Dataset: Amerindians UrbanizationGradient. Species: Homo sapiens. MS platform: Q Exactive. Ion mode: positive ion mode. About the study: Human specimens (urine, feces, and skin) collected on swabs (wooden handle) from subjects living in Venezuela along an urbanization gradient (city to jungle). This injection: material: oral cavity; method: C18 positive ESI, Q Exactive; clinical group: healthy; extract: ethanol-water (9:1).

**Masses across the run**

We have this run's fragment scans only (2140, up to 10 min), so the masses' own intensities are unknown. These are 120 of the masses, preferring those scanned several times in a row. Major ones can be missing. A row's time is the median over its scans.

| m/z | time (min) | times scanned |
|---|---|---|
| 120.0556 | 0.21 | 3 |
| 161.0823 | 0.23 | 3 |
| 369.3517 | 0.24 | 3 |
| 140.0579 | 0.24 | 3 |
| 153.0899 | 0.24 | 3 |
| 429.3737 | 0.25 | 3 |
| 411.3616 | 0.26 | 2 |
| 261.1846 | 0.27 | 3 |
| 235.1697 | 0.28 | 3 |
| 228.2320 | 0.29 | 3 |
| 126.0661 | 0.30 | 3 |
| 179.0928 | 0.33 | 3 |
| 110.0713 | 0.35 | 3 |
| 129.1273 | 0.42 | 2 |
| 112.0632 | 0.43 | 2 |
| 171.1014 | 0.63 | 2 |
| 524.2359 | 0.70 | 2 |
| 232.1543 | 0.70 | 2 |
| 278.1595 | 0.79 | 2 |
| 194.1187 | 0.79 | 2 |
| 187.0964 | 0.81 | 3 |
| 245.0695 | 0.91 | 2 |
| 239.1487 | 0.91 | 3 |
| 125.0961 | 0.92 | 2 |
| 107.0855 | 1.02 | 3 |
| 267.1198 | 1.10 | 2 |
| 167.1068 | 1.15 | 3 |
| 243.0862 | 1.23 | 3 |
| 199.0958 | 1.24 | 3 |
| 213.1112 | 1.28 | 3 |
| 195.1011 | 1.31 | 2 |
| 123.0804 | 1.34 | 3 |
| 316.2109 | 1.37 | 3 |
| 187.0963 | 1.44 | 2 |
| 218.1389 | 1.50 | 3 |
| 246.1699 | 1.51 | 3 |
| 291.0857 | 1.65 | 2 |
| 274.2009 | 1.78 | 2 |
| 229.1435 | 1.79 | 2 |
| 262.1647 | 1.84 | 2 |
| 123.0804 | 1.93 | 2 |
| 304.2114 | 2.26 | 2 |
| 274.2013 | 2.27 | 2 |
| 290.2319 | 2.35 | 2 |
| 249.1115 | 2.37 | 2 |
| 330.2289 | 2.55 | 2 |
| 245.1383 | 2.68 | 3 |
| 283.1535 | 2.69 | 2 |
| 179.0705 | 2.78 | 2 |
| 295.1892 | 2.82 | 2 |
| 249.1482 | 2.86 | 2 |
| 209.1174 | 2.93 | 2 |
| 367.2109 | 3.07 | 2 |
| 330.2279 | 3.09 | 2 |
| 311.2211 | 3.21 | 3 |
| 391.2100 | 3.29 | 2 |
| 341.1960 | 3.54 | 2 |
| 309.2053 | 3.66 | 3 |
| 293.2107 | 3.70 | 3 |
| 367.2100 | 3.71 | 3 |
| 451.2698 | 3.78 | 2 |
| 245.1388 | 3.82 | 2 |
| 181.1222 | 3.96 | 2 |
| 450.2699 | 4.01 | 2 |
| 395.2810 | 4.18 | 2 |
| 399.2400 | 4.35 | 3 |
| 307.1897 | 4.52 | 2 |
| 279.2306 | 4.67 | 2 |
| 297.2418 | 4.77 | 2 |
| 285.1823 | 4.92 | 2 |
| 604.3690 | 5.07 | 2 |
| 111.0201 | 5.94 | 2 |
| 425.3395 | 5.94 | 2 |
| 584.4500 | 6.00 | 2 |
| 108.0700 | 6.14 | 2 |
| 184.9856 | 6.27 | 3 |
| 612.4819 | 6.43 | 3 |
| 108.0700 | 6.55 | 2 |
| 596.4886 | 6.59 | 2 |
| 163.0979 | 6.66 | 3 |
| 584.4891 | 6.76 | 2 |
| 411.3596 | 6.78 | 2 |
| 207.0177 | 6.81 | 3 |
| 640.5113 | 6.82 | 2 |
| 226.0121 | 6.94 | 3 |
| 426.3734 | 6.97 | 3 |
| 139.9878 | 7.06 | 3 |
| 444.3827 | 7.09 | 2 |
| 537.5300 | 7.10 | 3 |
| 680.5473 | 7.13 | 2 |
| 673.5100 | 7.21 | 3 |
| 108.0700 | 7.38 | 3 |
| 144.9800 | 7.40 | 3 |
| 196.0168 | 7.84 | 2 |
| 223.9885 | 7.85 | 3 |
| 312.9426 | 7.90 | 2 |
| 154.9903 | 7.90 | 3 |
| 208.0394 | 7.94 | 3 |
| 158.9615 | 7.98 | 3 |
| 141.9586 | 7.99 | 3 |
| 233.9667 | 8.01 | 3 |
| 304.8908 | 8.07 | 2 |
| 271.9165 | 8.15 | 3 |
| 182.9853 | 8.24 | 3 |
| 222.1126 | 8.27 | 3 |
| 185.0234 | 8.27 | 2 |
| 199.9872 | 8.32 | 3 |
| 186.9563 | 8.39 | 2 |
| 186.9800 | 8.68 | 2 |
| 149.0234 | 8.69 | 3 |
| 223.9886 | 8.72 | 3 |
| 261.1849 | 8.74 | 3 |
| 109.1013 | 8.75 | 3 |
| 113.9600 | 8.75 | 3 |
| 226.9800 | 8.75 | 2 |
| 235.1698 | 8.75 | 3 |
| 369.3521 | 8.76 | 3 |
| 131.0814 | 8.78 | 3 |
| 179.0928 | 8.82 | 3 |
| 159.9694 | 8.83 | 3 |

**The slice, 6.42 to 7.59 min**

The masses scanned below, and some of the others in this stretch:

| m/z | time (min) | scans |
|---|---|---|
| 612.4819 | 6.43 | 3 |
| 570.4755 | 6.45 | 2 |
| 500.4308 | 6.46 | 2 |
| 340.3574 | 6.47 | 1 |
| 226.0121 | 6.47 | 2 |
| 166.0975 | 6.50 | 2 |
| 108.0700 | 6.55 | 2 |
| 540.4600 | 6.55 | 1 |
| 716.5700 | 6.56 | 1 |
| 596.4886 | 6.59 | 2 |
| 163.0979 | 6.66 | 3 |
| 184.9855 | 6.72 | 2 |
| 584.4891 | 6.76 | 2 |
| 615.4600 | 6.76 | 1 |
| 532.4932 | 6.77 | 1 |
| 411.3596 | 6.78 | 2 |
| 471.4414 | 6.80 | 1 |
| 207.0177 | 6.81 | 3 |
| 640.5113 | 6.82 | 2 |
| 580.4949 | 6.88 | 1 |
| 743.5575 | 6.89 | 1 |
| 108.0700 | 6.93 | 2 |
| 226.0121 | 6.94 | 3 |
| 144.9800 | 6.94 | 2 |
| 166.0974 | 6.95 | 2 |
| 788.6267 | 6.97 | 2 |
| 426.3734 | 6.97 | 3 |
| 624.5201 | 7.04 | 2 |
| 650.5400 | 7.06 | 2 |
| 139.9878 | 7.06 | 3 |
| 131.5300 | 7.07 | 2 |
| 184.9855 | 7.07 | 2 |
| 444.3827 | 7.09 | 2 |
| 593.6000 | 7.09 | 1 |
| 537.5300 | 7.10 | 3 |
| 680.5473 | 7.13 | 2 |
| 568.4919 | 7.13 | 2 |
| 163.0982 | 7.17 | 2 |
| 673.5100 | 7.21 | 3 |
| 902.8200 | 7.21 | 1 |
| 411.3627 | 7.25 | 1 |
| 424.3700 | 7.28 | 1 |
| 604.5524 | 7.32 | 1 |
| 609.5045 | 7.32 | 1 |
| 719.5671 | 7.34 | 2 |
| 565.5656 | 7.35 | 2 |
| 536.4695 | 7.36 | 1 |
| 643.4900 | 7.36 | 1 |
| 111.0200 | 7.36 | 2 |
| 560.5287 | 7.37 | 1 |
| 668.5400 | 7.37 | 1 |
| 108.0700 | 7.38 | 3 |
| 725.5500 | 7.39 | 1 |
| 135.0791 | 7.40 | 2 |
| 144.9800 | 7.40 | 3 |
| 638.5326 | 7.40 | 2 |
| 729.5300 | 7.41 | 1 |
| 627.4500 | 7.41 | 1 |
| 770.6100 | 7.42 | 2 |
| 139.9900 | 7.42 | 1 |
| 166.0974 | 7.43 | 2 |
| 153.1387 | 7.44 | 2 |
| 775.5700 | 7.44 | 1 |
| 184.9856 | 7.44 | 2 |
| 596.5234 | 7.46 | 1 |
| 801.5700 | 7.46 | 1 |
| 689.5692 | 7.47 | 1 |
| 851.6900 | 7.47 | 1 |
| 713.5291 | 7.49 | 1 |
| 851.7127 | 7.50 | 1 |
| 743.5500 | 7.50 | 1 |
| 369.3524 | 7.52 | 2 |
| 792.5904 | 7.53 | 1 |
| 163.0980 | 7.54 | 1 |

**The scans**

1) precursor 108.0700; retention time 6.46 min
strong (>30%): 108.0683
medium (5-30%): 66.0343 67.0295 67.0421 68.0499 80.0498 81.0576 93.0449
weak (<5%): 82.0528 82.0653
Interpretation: Fragments with one fitting formula: 93.0449 C5H5N2+, 80.0498 C5H6N+, 68.0499 C4H6N+, 67.0295 C3H3N2+, 66.0343 C4H4N+. No formula scored well. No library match.

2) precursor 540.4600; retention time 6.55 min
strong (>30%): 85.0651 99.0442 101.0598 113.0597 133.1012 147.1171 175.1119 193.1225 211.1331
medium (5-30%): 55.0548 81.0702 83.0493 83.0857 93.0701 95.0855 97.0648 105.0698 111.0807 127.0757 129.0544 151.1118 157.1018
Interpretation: Assigned ions: 211.1331 C12H19O3+, 193.1225 C12H17O2+, 175.1119 C12H15O+, 113.0597 C6H9O2+, 101.0598 C5H9O2+, 99.0442 C5H7O2+. Ion formula probably C32H62NO5+.

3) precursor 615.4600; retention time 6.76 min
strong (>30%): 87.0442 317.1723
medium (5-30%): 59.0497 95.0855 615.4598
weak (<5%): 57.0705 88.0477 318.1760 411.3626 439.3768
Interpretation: Fragments with one fitting formula: 95.0855 C7H11+, 87.0442 C4H7O2+, 59.0497 C3H7O+. Candidate ion formulas, none certain: C36H64NaO6+, score 0.14. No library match.

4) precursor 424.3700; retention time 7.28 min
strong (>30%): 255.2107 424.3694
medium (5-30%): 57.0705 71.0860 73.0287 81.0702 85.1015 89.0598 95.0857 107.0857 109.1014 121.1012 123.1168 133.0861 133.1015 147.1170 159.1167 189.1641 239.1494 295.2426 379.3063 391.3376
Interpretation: Fragments with one fitting formula: 109.1014 C8H13+, 95.0857 C7H11+, 89.0598 C4H9O2+, 73.0287 C3H5O2+, 57.0705 C4H9+. Often a marker: 89.0598 (polyethylene glycol unit); isomers are possible. No formula scored well. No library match.

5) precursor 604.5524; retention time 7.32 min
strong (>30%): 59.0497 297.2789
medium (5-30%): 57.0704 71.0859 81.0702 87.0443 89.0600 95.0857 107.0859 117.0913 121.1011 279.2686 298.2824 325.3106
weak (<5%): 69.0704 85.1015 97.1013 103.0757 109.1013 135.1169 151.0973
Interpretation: Fragments with one fitting formula: 89.0600 C4H9O2+, 87.0443 C4H7O2+, 81.0702 C6H9+, 59.0497 C3H7O+, 57.0704 C4H9+. Candidate ion formulas, none certain: C35H74NO6+, score 0.43. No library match.

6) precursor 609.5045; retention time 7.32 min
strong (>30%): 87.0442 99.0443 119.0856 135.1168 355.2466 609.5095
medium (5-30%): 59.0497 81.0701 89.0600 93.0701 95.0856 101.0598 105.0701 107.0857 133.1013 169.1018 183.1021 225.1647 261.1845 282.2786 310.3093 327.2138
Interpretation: Fragments with one fitting formula: 135.1168 C10H15+, 119.0856 C9H11+, 105.0701 C8H9+, 99.0443 C5H7O2+, 87.0442 C4H7O2+. No formula scored well. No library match.

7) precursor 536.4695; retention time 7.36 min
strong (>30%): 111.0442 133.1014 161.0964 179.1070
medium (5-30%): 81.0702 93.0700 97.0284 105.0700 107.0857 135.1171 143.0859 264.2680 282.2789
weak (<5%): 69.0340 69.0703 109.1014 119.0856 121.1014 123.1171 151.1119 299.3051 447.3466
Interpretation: Assigned product ions: 179.1070 C11H15O2+, 161.0964 C11H13O+, 111.0442 C6H7O2+. Ion C33H62NO4+, likely [M+NH4]+ of C33H58O4; structure open.

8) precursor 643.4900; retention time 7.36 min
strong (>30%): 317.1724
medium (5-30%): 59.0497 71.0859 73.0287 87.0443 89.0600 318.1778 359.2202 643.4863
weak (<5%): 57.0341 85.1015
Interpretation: Fragments with one fitting formula: 89.0600 C4H9O2+, 87.0443 C4H7O2+, 73.0287 C3H5O2+, 71.0859 C5H11+, 59.0497 C3H7O+. Candidate ion formulas, none certain: C35H67N2O8+, score 0.23. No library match.

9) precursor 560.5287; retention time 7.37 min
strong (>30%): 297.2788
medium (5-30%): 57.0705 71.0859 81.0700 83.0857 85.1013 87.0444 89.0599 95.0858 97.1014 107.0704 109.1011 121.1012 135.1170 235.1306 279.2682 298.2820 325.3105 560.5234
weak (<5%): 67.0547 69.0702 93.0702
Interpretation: Fragments with one fitting formula: 95.0858 C7H11+, 87.0444 C4H7O2+, 83.0857 C6H11+, 81.0700 C6H9+, 71.0859 C5H11+. No formula scored well. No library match.

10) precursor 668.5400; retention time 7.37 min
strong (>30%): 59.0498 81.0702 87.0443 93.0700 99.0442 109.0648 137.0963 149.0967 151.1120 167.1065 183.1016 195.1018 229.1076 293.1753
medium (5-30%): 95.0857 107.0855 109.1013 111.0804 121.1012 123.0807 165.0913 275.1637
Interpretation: Fragments with one fitting formula: 149.0967 C10H13O+, 93.0700 C7H9+, 87.0443 C4H7O2+, 81.0702 C6H9+, 59.0498 C3H7O+. No formula scored well. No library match.

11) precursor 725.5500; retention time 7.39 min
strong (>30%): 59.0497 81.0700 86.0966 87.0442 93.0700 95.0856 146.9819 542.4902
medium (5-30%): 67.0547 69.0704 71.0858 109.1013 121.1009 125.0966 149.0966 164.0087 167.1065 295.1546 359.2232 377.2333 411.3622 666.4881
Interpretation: Fragments with one fitting formula: 95.0856 C7H11+, 87.0442 C4H7O2+, 86.0966 C5H12N+, 81.0700 C6H9+, 59.0497 C3H7O+. Often a marker: 86.0966 (leucine or isoleucine immonium); isomers are possible. No formula scored well. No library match.

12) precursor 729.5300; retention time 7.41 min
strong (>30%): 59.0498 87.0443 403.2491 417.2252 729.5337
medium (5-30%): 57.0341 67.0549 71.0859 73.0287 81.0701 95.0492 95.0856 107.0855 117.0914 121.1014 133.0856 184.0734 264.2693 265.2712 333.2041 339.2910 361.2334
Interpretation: Fragments with one fitting formula: 95.0856 C7H11+, 87.0443 C4H7O2+, 81.0701 C6H9+, 59.0498 C3H7O+, 57.0341 C3H5O+. Candidate ion formulas, none certain: C42H74NaO8+, score 0.08. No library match.

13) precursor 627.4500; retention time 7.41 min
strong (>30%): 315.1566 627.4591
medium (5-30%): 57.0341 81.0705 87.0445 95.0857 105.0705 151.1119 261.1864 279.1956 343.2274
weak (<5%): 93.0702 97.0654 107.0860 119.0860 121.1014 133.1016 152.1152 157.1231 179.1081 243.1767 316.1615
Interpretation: Fragments with one fitting formula: 105.0705 C8H9+, 95.0857 C7H11+, 87.0445 C4H7O2+, 81.0705 C6H9+, 57.0341 C3H5O+. No formula scored well. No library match.

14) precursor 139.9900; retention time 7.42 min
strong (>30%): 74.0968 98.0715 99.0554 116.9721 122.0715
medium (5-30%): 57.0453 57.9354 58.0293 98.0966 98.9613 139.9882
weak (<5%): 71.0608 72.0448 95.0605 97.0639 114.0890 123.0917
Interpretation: No formula scored well. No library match.

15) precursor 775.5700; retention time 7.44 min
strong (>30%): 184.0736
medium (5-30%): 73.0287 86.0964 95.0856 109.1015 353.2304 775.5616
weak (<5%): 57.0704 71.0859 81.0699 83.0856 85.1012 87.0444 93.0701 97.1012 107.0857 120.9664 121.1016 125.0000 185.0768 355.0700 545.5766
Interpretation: Ion formula probably C45H80N2O6P+. This scan alone may not settle the call.

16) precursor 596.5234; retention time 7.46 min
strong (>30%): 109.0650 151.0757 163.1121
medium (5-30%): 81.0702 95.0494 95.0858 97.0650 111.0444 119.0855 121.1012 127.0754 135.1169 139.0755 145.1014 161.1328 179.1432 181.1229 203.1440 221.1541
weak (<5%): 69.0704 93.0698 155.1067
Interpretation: Ion formula probably C36H70NO5+. This scan alone may not settle the call.

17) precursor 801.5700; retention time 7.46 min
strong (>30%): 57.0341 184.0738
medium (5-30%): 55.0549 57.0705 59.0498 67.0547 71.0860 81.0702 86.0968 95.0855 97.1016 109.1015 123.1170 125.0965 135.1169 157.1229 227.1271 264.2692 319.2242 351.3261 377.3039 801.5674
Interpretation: Fragments with one fitting formula: 95.0855 C7H11+, 81.0702 C6H9+, 59.0498 C3H7O+, 57.0705 C4H9+, 57.0341 C3H5O+. No formula scored well. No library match.

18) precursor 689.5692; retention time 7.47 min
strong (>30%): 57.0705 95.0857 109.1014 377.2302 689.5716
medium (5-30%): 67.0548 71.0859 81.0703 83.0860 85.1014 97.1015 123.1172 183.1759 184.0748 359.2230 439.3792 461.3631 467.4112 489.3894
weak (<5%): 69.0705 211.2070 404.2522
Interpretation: Peaks explained: 377.2302 C20H34NaO5+, 95.0857 C7H11+, 57.0705 C4H9+. Ion formula probably C41H78NaO6+.

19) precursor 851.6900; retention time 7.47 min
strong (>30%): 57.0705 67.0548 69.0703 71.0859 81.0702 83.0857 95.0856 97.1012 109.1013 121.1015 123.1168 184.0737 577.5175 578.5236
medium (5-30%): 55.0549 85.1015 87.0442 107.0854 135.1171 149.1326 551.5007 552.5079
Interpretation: Fragments with one fitting formula: 109.1013 C8H13+, 95.0856 C7H11+, 81.0702 C6H9+, 69.0703 C5H9+, 57.0705 C4H9+. No formula scored well. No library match.

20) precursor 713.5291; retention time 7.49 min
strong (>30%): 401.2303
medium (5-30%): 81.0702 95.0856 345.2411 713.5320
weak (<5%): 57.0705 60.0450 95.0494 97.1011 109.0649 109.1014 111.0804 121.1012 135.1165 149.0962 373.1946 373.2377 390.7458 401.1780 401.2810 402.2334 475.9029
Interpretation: Fragments with one fitting formula: 95.0856 C7H11+, 81.0702 C6H9+. No formula scored well. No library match.

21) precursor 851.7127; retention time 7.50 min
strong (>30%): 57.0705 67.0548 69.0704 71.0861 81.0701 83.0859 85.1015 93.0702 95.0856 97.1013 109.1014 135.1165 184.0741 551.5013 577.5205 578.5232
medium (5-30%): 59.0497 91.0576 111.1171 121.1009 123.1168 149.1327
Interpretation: Fragments with one fitting formula: 95.0856 C7H11+, 81.0701 C6H9+, 71.0861 C5H11+, 69.0704 C5H9+, 57.0705 C4H9+. No formula scored well. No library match.

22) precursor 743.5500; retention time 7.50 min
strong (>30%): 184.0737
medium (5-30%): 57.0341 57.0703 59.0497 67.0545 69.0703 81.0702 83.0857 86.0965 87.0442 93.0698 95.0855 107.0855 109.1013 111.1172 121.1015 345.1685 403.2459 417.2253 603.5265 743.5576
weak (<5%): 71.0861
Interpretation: Fragments with one fitting formula: 95.0855 C7H11+, 81.0702 C6H9+, 59.0497 C3H7O+, 57.0703 C4H9+, 57.0341 C3H5O+. No formula scored well. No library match.

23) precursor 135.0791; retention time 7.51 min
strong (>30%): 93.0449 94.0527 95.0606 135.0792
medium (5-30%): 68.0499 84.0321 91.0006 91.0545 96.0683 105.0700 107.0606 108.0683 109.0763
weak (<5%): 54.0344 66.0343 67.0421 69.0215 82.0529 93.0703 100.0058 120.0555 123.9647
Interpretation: Mass differences fit HCN to 108.0683. Fragments with one fitting formula: 107.0606 C6H7N2+, 105.0700 C8H9+, 95.0606 C5H7N2+, 93.0449 C5H5N2+, 68.0499 C4H6N+. No formula scored well. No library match.

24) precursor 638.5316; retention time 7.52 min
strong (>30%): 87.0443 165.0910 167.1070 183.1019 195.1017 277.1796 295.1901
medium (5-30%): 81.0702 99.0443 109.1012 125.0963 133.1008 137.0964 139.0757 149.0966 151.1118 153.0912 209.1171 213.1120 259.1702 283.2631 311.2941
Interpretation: Fragments with one fitting formula: 149.0966 C10H13O+, 109.1012 C8H13+, 99.0443 C5H7O2+, 87.0443 C4H7O2+, 81.0702 C6H9+. No formula scored well. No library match.

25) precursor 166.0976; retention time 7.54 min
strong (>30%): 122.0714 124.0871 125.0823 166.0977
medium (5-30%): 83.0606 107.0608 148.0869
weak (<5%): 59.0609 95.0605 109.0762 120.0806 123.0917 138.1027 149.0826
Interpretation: Mass differences fit H2O to 148.0869, C2H2O to 124.0871. Ion C8H12N3O+, likely [M+H]+ of C8H11N3O; structure open.
Possible structures for C8H11N3O [M+H]+ (probability):
  N-[(2-methylpyrimidin-4-yl)methyl]acetamide, CC(=O)NCc1ccnc(C)n1 0.05
  CC(=O)Cc1cnc(C)nc1N (in silico) 0.05
  Cc1ncc(CCC=O)c(N)n1 (in silico) 0.03
  none of these 0.87

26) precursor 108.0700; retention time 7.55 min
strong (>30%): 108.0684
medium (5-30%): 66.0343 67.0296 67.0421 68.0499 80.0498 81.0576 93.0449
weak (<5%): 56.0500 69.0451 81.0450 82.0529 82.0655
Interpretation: Fragments with one fitting formula: 93.0449 C5H5N2+, 80.0498 C5H6N+, 68.0499 C4H6N+, 67.0296 C3H3N2+, 66.0343 C4H4N+. No formula scored well. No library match.

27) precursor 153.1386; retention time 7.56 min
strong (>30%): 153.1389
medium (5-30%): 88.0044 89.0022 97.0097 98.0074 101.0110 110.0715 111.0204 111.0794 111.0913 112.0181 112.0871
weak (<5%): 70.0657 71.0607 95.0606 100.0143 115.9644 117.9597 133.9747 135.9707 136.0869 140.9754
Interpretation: Mass differences fit C3H6 to 111.0913. Composition C9H17N2+; not identified further. This scan alone may not settle the call.

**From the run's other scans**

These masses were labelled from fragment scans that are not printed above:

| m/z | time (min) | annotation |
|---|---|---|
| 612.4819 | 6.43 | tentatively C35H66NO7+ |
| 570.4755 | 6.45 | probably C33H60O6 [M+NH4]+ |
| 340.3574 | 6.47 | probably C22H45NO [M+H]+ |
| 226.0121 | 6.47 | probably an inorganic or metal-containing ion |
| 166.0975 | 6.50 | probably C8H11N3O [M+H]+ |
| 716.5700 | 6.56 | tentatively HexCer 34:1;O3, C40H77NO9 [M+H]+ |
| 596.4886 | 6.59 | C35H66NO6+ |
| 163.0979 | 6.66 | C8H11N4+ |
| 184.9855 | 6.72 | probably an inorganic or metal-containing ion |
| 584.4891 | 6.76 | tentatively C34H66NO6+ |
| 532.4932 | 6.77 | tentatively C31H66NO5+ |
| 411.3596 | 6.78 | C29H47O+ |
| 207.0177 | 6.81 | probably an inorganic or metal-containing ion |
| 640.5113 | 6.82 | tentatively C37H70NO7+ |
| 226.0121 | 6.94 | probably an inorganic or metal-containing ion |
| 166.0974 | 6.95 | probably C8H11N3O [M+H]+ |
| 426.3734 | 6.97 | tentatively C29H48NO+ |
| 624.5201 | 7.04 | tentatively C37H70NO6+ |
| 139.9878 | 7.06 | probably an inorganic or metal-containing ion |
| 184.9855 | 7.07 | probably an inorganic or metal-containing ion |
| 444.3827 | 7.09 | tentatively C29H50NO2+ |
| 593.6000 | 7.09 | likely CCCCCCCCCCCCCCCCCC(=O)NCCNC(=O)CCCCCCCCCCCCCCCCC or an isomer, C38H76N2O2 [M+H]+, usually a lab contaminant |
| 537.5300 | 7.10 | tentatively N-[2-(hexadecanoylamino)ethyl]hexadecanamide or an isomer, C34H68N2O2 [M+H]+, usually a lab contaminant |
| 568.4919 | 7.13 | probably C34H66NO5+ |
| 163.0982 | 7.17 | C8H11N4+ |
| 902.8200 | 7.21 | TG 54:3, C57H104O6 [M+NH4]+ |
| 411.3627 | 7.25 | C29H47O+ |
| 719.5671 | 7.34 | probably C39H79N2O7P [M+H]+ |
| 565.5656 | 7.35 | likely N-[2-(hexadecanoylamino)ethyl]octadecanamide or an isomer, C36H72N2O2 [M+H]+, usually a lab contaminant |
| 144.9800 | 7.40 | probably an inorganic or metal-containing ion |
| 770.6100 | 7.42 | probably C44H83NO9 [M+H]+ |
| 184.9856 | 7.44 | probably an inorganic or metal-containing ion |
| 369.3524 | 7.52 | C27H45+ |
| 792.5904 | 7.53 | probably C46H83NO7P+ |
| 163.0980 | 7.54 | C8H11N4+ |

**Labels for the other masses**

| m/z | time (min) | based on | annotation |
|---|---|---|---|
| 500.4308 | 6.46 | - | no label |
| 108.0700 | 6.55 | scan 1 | no label |
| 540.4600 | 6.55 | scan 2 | tentatively C32H62NO5+ |
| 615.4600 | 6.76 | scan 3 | no label |
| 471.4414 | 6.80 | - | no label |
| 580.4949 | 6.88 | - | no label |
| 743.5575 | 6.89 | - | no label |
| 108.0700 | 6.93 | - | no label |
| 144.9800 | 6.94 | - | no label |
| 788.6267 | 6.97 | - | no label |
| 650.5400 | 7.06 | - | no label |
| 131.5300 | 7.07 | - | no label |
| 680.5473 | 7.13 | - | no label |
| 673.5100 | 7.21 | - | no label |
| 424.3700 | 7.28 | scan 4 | no label |
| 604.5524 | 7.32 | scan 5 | no label |
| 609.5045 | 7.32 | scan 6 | no label |
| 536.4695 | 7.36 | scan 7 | probably C33H58O4 [M+NH4]+ |
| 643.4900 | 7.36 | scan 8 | no label |
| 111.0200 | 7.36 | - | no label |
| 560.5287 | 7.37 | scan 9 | no label |
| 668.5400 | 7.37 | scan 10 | no label |
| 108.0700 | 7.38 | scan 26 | no label |
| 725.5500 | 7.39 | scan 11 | no label |
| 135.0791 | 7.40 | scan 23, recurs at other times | no label (perhaps background, or a peak's tail) |
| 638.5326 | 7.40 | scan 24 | no label |
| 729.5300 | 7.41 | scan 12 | no label |
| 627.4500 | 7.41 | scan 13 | no label |
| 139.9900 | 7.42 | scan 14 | no label |
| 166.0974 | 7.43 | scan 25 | probably C8H11N3O [M+H]+ |
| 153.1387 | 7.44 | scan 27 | probably C9H17N2+ |
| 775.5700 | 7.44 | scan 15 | tentatively C45H80N2O6P+ |
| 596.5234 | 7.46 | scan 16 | tentatively C36H70NO5+ |
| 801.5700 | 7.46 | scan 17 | no label |
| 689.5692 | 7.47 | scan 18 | tentatively C41H78NaO6+ |
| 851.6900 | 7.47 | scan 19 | no label |
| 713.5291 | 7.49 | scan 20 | no label |
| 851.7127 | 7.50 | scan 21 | no label |
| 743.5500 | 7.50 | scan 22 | no label |